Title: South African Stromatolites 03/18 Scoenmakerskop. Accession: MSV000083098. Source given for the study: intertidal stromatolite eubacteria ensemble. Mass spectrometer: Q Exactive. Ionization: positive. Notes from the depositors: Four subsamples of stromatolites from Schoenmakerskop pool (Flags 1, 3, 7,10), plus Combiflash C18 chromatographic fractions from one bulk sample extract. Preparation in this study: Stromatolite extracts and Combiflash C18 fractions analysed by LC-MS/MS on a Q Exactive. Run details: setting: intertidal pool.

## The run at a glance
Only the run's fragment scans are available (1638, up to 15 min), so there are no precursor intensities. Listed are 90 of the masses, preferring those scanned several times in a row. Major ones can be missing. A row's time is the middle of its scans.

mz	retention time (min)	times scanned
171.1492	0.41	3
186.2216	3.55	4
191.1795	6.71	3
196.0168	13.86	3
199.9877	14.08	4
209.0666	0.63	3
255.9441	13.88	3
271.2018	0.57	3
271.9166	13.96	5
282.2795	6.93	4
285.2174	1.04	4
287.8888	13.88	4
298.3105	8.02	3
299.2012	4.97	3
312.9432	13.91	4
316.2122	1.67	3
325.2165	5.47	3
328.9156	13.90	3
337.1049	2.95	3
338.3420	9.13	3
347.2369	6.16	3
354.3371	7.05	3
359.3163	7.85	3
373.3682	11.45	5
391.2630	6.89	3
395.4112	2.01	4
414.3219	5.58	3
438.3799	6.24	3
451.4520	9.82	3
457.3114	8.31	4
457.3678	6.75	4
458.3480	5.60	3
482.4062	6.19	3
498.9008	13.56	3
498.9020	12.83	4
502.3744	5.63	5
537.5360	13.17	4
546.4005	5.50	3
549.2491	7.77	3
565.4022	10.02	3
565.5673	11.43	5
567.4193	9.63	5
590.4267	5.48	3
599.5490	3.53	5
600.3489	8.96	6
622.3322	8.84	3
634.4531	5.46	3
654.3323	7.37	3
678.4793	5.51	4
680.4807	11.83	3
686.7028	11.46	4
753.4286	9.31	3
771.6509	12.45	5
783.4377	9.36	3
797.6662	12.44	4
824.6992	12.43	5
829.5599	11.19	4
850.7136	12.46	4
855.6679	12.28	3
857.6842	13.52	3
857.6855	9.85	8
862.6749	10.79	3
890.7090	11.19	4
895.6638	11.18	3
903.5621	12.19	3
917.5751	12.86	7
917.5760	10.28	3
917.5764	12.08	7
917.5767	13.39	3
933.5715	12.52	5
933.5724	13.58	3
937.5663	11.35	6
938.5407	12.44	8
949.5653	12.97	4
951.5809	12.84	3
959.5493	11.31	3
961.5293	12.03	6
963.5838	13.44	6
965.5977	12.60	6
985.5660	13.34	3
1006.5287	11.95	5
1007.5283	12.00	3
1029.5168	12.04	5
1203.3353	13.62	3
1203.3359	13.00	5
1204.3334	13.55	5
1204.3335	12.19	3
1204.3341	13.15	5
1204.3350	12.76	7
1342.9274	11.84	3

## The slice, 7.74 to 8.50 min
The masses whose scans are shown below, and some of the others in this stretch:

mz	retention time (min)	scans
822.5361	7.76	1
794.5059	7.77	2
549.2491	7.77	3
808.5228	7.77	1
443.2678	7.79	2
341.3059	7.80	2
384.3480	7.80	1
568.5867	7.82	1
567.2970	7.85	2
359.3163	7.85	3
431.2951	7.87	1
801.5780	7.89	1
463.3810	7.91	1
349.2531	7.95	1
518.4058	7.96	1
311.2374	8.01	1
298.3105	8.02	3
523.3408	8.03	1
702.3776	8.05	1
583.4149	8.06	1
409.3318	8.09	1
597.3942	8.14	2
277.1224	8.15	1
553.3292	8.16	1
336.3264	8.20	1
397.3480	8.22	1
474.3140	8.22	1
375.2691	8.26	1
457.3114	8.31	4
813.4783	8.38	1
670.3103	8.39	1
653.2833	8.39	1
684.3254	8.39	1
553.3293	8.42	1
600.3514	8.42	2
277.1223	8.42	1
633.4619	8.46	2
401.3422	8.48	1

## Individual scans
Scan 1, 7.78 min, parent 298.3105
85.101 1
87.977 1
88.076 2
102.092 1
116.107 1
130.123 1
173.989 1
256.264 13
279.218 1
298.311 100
Likely formula C19H39NO ([M+H]+, ion C19H40NO+). Confidence 0.96. Likely class: Fatty Acyls.
Fragment ions: 298.311 = C19H40NO+ (precursor); 256.264 = C16H34NO+ loss of C3H6; 130.123 = C7H16NO+; 116.107 = C6H14NO+; 102.092 = C5H12NO+; 88.076 = C4H10NO+; 85.101 = C6H13+
Chance of each structure for C19H39NO [M+H]+: Hexadecanoic acid propylamide, CCCCCCCCCCCCCCCC(=O)NCCC: 0.24; something else: 0.76

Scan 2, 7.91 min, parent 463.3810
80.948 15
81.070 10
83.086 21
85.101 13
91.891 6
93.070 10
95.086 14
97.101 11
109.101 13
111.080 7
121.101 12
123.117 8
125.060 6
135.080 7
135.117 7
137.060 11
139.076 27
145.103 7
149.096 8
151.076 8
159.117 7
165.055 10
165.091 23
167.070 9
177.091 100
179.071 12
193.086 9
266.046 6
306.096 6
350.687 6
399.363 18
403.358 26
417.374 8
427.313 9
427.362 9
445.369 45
Likely formula C29H50O4 ([M+H]+, ion C29H51O4+). Confidence 0.83.
Fragment ions: 445.369 = C29H49O3+ loss of H2O; 417.374 = C28H49O2+ loss of CH2O2; 403.358 = C27H47O2+ loss of C2H4O2; 399.363 = C28H47O+ loss of CH2O2 + H2O; 193.086 = C11H13O3+; 179.071 = C10H11O3+; 177.091 = C11H13O2+; 167.070 = C9H11O3+; 165.091 = C10H13O2+; 165.055 = C9H9O3+; 159.117 = C12H15+; 151.076 = C9H11O2+; 149.096 = C10H13O+; 139.076 = C8H11O2+; 137.060 = C8H9O2+; 135.117 = C10H15+; 135.080 = C9H11O+; 125.060 = C7H9O2+; 123.117 = C9H15+; 121.101 = C9H13+; 111.080 = C7H11O+; 109.101 = C8H13+; 97.101 = C7H13+; 95.086 = C7H11+; 93.070 = C7H9+; 85.101 = C6H13+; 83.086 = C6H11+; 81.070 = C6H9+
Chance of each structure for C29H50O4 [M+H]+: CC1=C(C)C(=O)C2(CCC(C)(O)CCCC(C)CCCC(C)CCCC(C)C)OC2(C)C1=O: 0.12; Alpha-Tocospiro A, CC(=O)C1(O)C(C)=C(C)C(=O)C12CCC(C)(CCCC(C)CCCC(C)CCCC(C)C)O2: 0.08; CC1=C(CCC(C)(O)CCCC(C)CCCC(C)CCCC(C)C)C(=O)C2(C)OC2(C)C1=O: 0.08; CC(=O)C12OC(C)(CCCC(C)CCCC(C)CCCC(C)C)CCC1(O)C(=O)C(C)=C2C: 0.06; CC1=C(C)C(=O)C2(CCC(C)(CCCC(C)CCCC(C)CCCC(C)C)O2)C(C)(O)C1=O: 0.04; something else: 0.62

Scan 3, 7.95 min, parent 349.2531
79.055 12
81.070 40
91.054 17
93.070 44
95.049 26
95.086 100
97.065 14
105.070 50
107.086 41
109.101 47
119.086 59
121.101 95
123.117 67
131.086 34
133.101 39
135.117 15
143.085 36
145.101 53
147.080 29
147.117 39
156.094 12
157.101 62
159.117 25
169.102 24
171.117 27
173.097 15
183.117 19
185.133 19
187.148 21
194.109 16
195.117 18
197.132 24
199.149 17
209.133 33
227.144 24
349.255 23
The ion is C25H33O+. Confidence 0.91.
Fragment ions: 349.255 = C25H33O+ (precursor); 209.133 = C16H17+; 199.149 = C15H19+; 197.132 = C15H17+; 195.117 = C15H15+; 194.109 = C15H14+•; 187.148 = C14H19+; 185.133 = C14H17+; 183.117 = C14H15+; 173.097 = C12H13O+; 171.117 = C13H15+; 169.102 = C13H13+; 159.117 = C12H15+; 157.101 = C12H13+; 156.094 = C12H12+•; 147.117 = C11H15+; 147.080 = C10H11O+; 145.101 = C11H13+; 143.085 = C11H11+; 135.117 = C10H15+; 133.101 = C10H13+; 131.086 = C10H11+; 123.117 = C9H15+; 121.101 = C9H13+; 119.086 = C9H11+; 109.101 = C8H13+; 107.086 = C8H11+; 105.070 = C8H9+; 97.065 = C6H9O+; 95.086 = C7H11+; 95.049 = C6H7O+; 93.070 = C7H9+; 91.054 = C7H7+; 81.070 = C6H9+; 79.055 = C6H7+
Chance of each structure: CC(C=O)=CC=CC=C(C)C=CC=C(C)C=CC1C(C)=CC(O)CC1(C)C as [M+H-H2O]+: 0.09; CC(C=O)=CC=CC=C(C)C=CC=C(C)C=CC1C(C)=CC=CC1(C)C as [M+H]+ (in silico): 0.04; CC(C)=CC=CC(C)=CC=CC(C)=CC=CC=C(C)C=CC=C(C)C=O as [M+H]+ (in silico): 0.03; something else: 0.84

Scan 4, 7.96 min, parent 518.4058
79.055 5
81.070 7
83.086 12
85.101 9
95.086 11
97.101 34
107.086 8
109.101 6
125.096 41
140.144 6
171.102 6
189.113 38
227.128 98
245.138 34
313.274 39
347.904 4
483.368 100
Best ion formula, uncertain: C28H56NO7+.
Fragment ions: 483.368 = C28H51O6+ loss of H2O + NH3; 313.274 = C19H37O3+; 245.138 = C12H21O5+; 227.128 = C12H19O4+; 189.113 = C9H17O4+; 171.102 = C9H15O3+; 125.096 = C8H13O+; 109.101 = C8H13+; 107.086 = C8H11+; 97.101 = C7H13+; 95.086 = C7H11+; 85.101 = C6H13+; 83.086 = C6H11+; 81.070 = C6H9+; 79.055 = C6H7+

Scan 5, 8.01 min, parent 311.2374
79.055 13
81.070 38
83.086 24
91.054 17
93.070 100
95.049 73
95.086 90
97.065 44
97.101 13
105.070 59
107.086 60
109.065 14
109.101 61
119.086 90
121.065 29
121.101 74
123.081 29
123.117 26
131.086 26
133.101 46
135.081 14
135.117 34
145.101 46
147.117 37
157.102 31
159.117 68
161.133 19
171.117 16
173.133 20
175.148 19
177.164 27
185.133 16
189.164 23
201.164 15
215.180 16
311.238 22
The ion is C22H31O+. Confidence 0.99.
Fragment ions: 311.238 = C22H31O+ (precursor); 215.180 = C16H23+ loss of C6H8O; 201.164 = C15H21+; 189.164 = C14H21+; 185.133 = C14H17+; 177.164 = C13H21+; 175.148 = C13H19+; 173.133 = C13H17+; 171.117 = C13H15+; 161.133 = C12H17+; 159.117 = C12H15+; 157.102 = C12H13+; 147.117 = C11H15+; 145.101 = C11H13+; 135.117 = C10H15+; 135.081 = C9H11O+; 133.101 = C10H13+; 131.086 = C10H11+; 123.117 = C9H15+; 123.081 = C8H11O+; 121.101 = C9H13+; 121.065 = C8H9O+; 119.086 = C9H11+; 109.101 = C8H13+; 109.065 = C7H9O+; 107.086 = C8H11+; 105.070 = C8H9+; 97.101 = C7H13+; 97.065 = C6H9O+; 95.086 = C7H11+; 95.049 = C6H7O+; 93.070 = C7H9+; 91.054 = C7H7+; 83.086 = C6H11+; 81.070 = C6H9+; 79.055 = C6H7+

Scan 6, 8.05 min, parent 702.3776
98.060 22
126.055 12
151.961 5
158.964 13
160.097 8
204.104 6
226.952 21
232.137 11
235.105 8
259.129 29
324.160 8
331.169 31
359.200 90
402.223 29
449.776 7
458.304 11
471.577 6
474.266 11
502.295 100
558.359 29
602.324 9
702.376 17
By mass alone: 160.097 C7H14NO3+, 126.055 C6H8NO2+, 98.060 C5H8NO+. Formula: undetermined. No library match.

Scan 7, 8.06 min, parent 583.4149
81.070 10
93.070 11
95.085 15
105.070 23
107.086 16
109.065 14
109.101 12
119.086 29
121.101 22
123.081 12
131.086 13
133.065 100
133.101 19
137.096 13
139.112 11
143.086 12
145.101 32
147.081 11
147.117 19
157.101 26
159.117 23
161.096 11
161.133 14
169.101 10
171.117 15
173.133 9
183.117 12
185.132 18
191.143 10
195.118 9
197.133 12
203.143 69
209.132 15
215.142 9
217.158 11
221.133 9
[M+H]+ of C40H54O3; a weak lead is 4',4'-dihydroxyechinenone, CC(C=CC=C(C)C=CC1=C(C)C(=O)CCC1(C)C)=CC=CC=C(C)C=CC=C(C)C=CC1=C(C)C(O)(O)CCC1(C)C or something close to it. Confidence 0.51. Likely class: Prenol lipids.
Fragment ions: 221.133 = C17H17+; 217.158 = C15H21O+; 215.142 = C15H19O+; 209.132 = C16H17+; 203.143 = C14H19O+; 197.133 = C15H17+; 195.118 = C15H15+; 191.143 = C13H19O+; 185.132 = C14H17+; 183.117 = C14H15+; 173.133 = C13H17+; 171.117 = C13H15+; 169.101 = C13H13+; 161.133 = C12H17+; 161.096 = C11H13O+; 159.117 = C12H15+; 157.101 = C12H13+; 147.117 = C11H15+; 147.081 = C10H11O+; 145.101 = C11H13+; 143.086 = C11H11+; 139.112 = C9H15O+; 137.096 = C9H13O+; 133.101 = C10H13+; 133.065 = C9H9O+; 131.086 = C10H11+; 123.081 = C8H11O+; 121.101 = C9H13+; 119.086 = C9H11+; 109.101 = C8H13+; 109.065 = C7H9O+; 107.086 = C8H11+; 105.070 = C8H9+; 95.085 = C7H11+; 93.070 = C7H9+; 81.070 = C6H9+

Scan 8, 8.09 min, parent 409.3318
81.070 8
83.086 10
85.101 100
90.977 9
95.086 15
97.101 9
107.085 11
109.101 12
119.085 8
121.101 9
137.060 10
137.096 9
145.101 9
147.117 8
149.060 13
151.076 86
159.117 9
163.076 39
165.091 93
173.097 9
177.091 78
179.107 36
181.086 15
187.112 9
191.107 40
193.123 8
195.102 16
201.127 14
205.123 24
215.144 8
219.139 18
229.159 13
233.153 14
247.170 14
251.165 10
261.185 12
Tentative formulas, best first: C25H45O4+ 0.88. If C25H45O4+: peaks explained: 251.165 C15H23O3+, 219.139 C14H19O2+, 215.144 C15H19O+, 205.123 C13H17O2+, 201.127 C14H17O+, 195.102 C11H15O3+, 193.123 C12H17O2+, 191.107 C12H15O2+, 187.112 C13H15O+, 181.086 C10H13O3+, 179.107 C11H15O2+, 177.091 C11H13O2+, 173.097 C12H13O+, 165.091 C10H13O2+, 163.076 C10H11O2+, 159.117 C12H15+, 151.076 C9H11O2+, 149.060 C9H9O2+, 147.117 C11H15+, 145.101 C11H13+, 137.096 C9H13O+, 137.060 C8H9O2+, 121.101 C9H13+, 119.085 C9H11+, 109.101 C8H13+, 107.085 C8H11+, 97.101 C7H13+, 95.086 C7H11+, 85.101 C6H13+, 83.086 C6H11+, 81.070 C6H9+. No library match.

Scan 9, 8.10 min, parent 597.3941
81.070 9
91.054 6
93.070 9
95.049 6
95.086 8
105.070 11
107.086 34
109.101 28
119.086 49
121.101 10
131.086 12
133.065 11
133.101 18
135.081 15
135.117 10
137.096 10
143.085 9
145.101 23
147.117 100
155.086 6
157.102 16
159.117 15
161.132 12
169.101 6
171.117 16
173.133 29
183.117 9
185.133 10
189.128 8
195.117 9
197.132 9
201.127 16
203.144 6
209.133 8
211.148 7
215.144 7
The ion is C40H53O4+. Confidence 1.00. Likely class: Prenol lipids.
Fragment ions: 215.144 = C15H19O+; 211.148 = C16H19+; 209.133 = C16H17+; 203.144 = C14H19O+; 201.127 = C14H17O+; 197.132 = C15H17+; 195.117 = C15H15+; 189.128 = C13H17O+; 185.133 = C14H17+; 183.117 = C14H15+; 173.133 = C13H17+; 171.117 = C13H15+; 169.101 = C13H13+; 161.132 = C12H17+; 159.117 = C12H15+; 157.102 = C12H13+; 155.086 = C12H11+; 147.117 = C11H15+; 145.101 = C11H13+; 143.085 = C11H11+; 137.096 = C9H13O+; 135.117 = C10H15+; 135.081 = C9H11O+; 133.101 = C10H13+; 133.065 = C9H9O+; 131.086 = C10H11+; 121.101 = C9H13+; 119.086 = C9H11+; 109.101 = C8H13+; 107.086 = C8H11+; 105.070 = C8H9+; 95.086 = C7H11+; 95.049 = C6H7O+; 93.070 = C7H9+; 91.054 = C7H7+; 81.070 = C6H9+

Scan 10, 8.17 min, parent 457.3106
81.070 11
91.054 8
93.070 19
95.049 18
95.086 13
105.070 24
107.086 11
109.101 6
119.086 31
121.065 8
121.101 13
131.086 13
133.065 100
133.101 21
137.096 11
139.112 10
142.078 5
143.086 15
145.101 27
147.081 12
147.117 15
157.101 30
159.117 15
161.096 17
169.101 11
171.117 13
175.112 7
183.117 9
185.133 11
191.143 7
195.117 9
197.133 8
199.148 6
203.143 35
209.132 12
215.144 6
The ion is C32H41O2+. Confidence 0.94. Likely class: Prenol lipids.
Fragment ions: 215.144 = C15H19O+; 209.132 = C16H17+; 203.143 = C14H19O+; 199.148 = C15H19+; 197.133 = C15H17+; 195.117 = C15H15+; 191.143 = C13H19O+; 185.133 = C14H17+; 183.117 = C14H15+; 175.112 = C12H15O+; 171.117 = C13H15+; 169.101 = C13H13+; 161.096 = C11H13O+; 159.117 = C12H15+; 157.101 = C12H13+; 147.117 = C11H15+; 147.081 = C10H11O+; 145.101 = C11H13+; 143.086 = C11H11+; 139.112 = C9H15O+; 137.096 = C9H13O+; 133.101 = C10H13+; 133.065 = C9H9O+; 131.086 = C10H11+; 121.101 = C9H13+; 121.065 = C8H9O+; 119.086 = C9H11+; 109.101 = C8H13+; 107.086 = C8H11+; 105.070 = C8H9+; 95.086 = C7H11+; 95.049 = C6H7O+; 93.070 = C7H9+; 91.054 = C7H7+; 81.070 = C6H9+

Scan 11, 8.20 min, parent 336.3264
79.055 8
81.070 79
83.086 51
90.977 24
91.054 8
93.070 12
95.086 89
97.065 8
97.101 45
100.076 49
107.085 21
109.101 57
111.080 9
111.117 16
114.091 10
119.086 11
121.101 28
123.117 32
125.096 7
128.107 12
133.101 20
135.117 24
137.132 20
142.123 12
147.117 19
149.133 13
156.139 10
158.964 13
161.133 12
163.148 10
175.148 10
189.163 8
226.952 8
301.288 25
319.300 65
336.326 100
Likely formula C22H41NO ([M+H]+, ion C22H42NO+). Confidence 0.95.
Fragment ions: 336.326 = C22H42NO+ (precursor); 319.300 = C22H39O+ loss of NH3; 301.288 = C22H37+ loss of H2O + NH3; 175.148 = C13H19+; 163.148 = C12H19+; 161.133 = C12H17+; 156.139 = C9H18NO+; 149.133 = C11H17+; 147.117 = C11H15+; 142.123 = C8H16NO+; 137.132 = C10H17+; 135.117 = C10H15+; 133.101 = C10H13+; 128.107 = C7H14NO+; 125.096 = C8H13O+; 123.117 = C9H15+; 121.101 = C9H13+; 119.086 = C9H11+; 114.091 = C6H12NO+; 111.117 = C8H15+; 111.080 = C7H11O+; 109.101 = C8H13+; 107.085 = C8H11+; 100.076 = C5H10NO+; 97.101 = C7H13+; 97.065 = C6H9O+; 95.086 = C7H11+; 93.070 = C7H9+; 91.054 = C7H7+; 83.086 = C6H11+; 81.070 = C6H9+; 79.055 = C6H7+

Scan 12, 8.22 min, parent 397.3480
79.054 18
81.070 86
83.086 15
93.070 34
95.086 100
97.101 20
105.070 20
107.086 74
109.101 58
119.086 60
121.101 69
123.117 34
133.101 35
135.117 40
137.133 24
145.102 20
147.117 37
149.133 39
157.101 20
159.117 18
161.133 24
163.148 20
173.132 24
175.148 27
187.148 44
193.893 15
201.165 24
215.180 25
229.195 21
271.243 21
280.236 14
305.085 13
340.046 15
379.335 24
The ion is C28H45O+. Confidence 1.00. Likely class: Steroids and steroid derivatives.
Fragment ions: 379.335 = C28H43+ loss of H2O; 271.243 = C20H31+; 229.195 = C17H25+; 215.180 = C16H23+; 201.165 = C15H21+; 187.148 = C14H19+; 175.148 = C13H19+; 173.132 = C13H17+; 163.148 = C12H19+; 161.133 = C12H17+; 159.117 = C12H15+; 157.101 = C12H13+; 149.133 = C11H17+; 147.117 = C11H15+; 145.102 = C11H13+; 137.133 = C10H17+; 135.117 = C10H15+; 133.101 = C10H13+; 123.117 = C9H15+; 121.101 = C9H13+; 119.086 = C9H11+; 109.101 = C8H13+; 107.086 = C8H11+; 105.070 = C8H9+; 97.101 = C7H13+; 95.086 = C7H11+; 93.070 = C7H9+; 83.086 = C6H11+; 81.070 = C6H9+; 79.054 = C6H7+
Chance of each structure for C28H44O [M+H]+: ergosta-5,7,24(28)-trien-3beta-ol, C=C(CCC(C)C1CCC2C3=CC=C4CC(O)CCC4(C)C3CCC21C)C(C)C: 0.08; Vitamin D2, C=C1CCC(O)CC1=CC=C1CCCC2(C)C1CCC2C(C)C=CC(C)C(C)C: 0.05; something else: 0.87

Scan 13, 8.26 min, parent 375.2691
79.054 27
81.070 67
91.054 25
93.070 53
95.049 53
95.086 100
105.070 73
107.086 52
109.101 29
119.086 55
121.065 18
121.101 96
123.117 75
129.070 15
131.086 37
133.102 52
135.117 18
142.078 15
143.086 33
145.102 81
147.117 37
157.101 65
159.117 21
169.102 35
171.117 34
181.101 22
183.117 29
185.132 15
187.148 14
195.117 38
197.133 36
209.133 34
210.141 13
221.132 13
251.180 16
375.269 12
Best ion formula, uncertain: C27H35O+. Confidence 0.74.
Fragment ions: 375.269 = C27H35O+ (precursor); 251.180 = C19H23+; 221.132 = C17H17+; 210.141 = C16H18+•; 209.133 = C16H17+; 197.133 = C15H17+; 195.117 = C15H15+; 187.148 = C14H19+; 185.132 = C14H17+; 183.117 = C14H15+; 181.101 = C14H13+; 171.117 = C13H15+; 169.102 = C13H13+; 159.117 = C12H15+; 157.101 = C12H13+; 147.117 = C11H15+; 145.102 = C11H13+; 143.086 = C11H11+; 142.078 = C11H10+•; 135.117 = C10H15+; 133.102 = C10H13+; 131.086 = C10H11+; 129.070 = C10H9+; 123.117 = C9H15+; 121.101 = C9H13+; 121.065 = C8H9O+; 119.086 = C9H11+; 109.101 = C8H13+; 107.086 = C8H11+; 105.070 = C8H9+; 95.086 = C7H11+; 95.049 = C6H7O+; 93.070 = C7H9+; 91.054 = C7H7+; 81.070 = C6H9+; 79.054 = C6H7+
Chance of each structure: 3-hydroxy-10'-apo-alpha-carotenal, CC(C=CC=O)=CC=CC=C(C)C=CC=C(C)C=CC1C(C)=CC(O)CC1(C)C as [M+H-H2O]+: 0.13; CC(C=CC=O)=CC=CC=C(C)C=CC=C(C)C=CC1C(C)=CC=CC1(C)C as [M+H]+ (in silico): 0.09; something else: 0.78

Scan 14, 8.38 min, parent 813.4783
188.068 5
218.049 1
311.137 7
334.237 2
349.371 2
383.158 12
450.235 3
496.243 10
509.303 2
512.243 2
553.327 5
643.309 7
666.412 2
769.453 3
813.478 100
Best ion formula, uncertain: C45H66N4NaO8+. Another ion of the same compound would help confirm this. Confidence 0.66.
Fragment ions: 813.478 = C45H66N4NaO8+ (precursor); 643.309 = C34H44N4NaO7+; 450.235 = C24H33N3NaO4+; 311.137 = C16H20N2NaO3+; 188.068 = C9H11NNaO2+

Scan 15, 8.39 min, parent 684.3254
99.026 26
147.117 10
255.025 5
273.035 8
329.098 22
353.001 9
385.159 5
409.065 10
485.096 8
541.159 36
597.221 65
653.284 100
Neutral losses: CH5N to 653.284. By mass alone: 147.117 C11H15+. Formula: undetermined. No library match.

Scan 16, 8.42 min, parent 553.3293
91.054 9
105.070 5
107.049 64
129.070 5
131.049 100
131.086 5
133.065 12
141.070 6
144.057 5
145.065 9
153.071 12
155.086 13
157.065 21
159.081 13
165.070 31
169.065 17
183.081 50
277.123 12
Tentative formulas, best first: C30H50O7P+ 0.57. If right, neutral C30H49O7P, [M+H]+. If C30H50O7P+: fragments: 277.123 C19H17O2+, 183.081 C13H11O+, 169.065 C12H9O+, 165.070 C13H9+, 159.081 C11H11O+, 157.065 C11H9O+, 155.086 C12H11+, 153.071 C12H9+, 145.065 C10H9O+, 141.070 C11H9+, 133.065 C9H9O+, 131.086 C10H11+, 131.049 C9H7O+, 129.070 C10H9+, 107.049 C7H7O+, 105.070 C8H9+, 91.054 C7H7+. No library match.

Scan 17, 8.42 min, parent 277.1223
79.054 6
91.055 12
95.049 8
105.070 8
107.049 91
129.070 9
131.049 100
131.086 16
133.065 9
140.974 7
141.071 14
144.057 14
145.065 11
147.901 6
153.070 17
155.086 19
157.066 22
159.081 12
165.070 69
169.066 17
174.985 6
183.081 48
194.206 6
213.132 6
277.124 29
The ion is C19H17O2+. Confidence 0.99.
Fragment ions: 277.124 = C19H17O2+ (precursor); 183.081 = C13H11O+ loss of C6H6O; 169.066 = C12H9O+; 165.070 = C13H9+; 159.081 = C11H11O+; 157.066 = C11H9O+; 155.086 = C12H11+; 153.070 = C12H9+; 145.065 = C10H9O+; 144.057 = C10H8O+•; 141.071 = C11H9+; 133.065 = C9H9O+; 131.086 = C10H11+; 131.049 = C9H7O+; 129.070 = C10H9+; 107.049 = C7H7O+; 105.070 = C8H9+; 95.049 = C6H7O+; 91.055 = C7H7+; 79.054 = C6H7+

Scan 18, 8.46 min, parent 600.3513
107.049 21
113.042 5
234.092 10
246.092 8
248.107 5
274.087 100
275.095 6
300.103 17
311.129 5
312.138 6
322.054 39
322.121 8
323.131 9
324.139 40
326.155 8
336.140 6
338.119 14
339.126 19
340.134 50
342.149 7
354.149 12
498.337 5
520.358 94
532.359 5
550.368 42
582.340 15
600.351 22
Neutral losses: H2O to 582.340. By mass alone: 107.049 C7H7O+. Tentative formulas, best first: C38H50NO3S+ 0.10. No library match.

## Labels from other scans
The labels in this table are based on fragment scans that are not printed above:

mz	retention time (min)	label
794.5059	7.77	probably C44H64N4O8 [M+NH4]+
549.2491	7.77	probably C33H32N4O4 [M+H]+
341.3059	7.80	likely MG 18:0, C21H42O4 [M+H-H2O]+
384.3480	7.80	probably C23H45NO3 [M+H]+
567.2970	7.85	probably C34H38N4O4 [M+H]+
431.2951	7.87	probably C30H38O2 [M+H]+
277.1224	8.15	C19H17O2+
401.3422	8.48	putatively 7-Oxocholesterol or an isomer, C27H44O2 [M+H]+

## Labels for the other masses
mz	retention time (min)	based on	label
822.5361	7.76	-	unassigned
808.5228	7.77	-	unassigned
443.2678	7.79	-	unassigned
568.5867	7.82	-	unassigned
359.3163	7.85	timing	probably [M+H]+ of the molecule that gives 341.3059 (likely MG 18:0)
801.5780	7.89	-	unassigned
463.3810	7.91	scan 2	probably C29H50O4 [M+H]+
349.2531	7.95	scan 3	C25H33O+
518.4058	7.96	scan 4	tentatively C28H56NO7+
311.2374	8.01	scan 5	C22H31O+
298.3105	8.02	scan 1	probably C19H39NO [M+H]+
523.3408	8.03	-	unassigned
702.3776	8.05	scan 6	unassigned
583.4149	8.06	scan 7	tentatively 4',4'-dihydroxyechinenone or an isomer, C40H54O3 [M+H]+
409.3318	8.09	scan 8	unassigned
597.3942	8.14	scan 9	C40H53O4+
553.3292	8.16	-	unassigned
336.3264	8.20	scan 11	probably C22H41NO [M+H]+
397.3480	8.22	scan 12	C28H45O+
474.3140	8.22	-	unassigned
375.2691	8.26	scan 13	tentatively C27H35O+
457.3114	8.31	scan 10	C32H41O2+
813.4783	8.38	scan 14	tentatively C45H66N4NaO8+
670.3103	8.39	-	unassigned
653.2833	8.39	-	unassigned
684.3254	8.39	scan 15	unassigned
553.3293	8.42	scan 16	unassigned
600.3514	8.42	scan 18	unassigned
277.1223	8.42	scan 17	C19H17O2+
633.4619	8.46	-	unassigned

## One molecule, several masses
- At 7.80 min, 2 masses probably come from one molecule, likely MG 18:0 (C21H42O4): 341.3059 [M+H-H2O]+ and 359.3163 [M+H]+.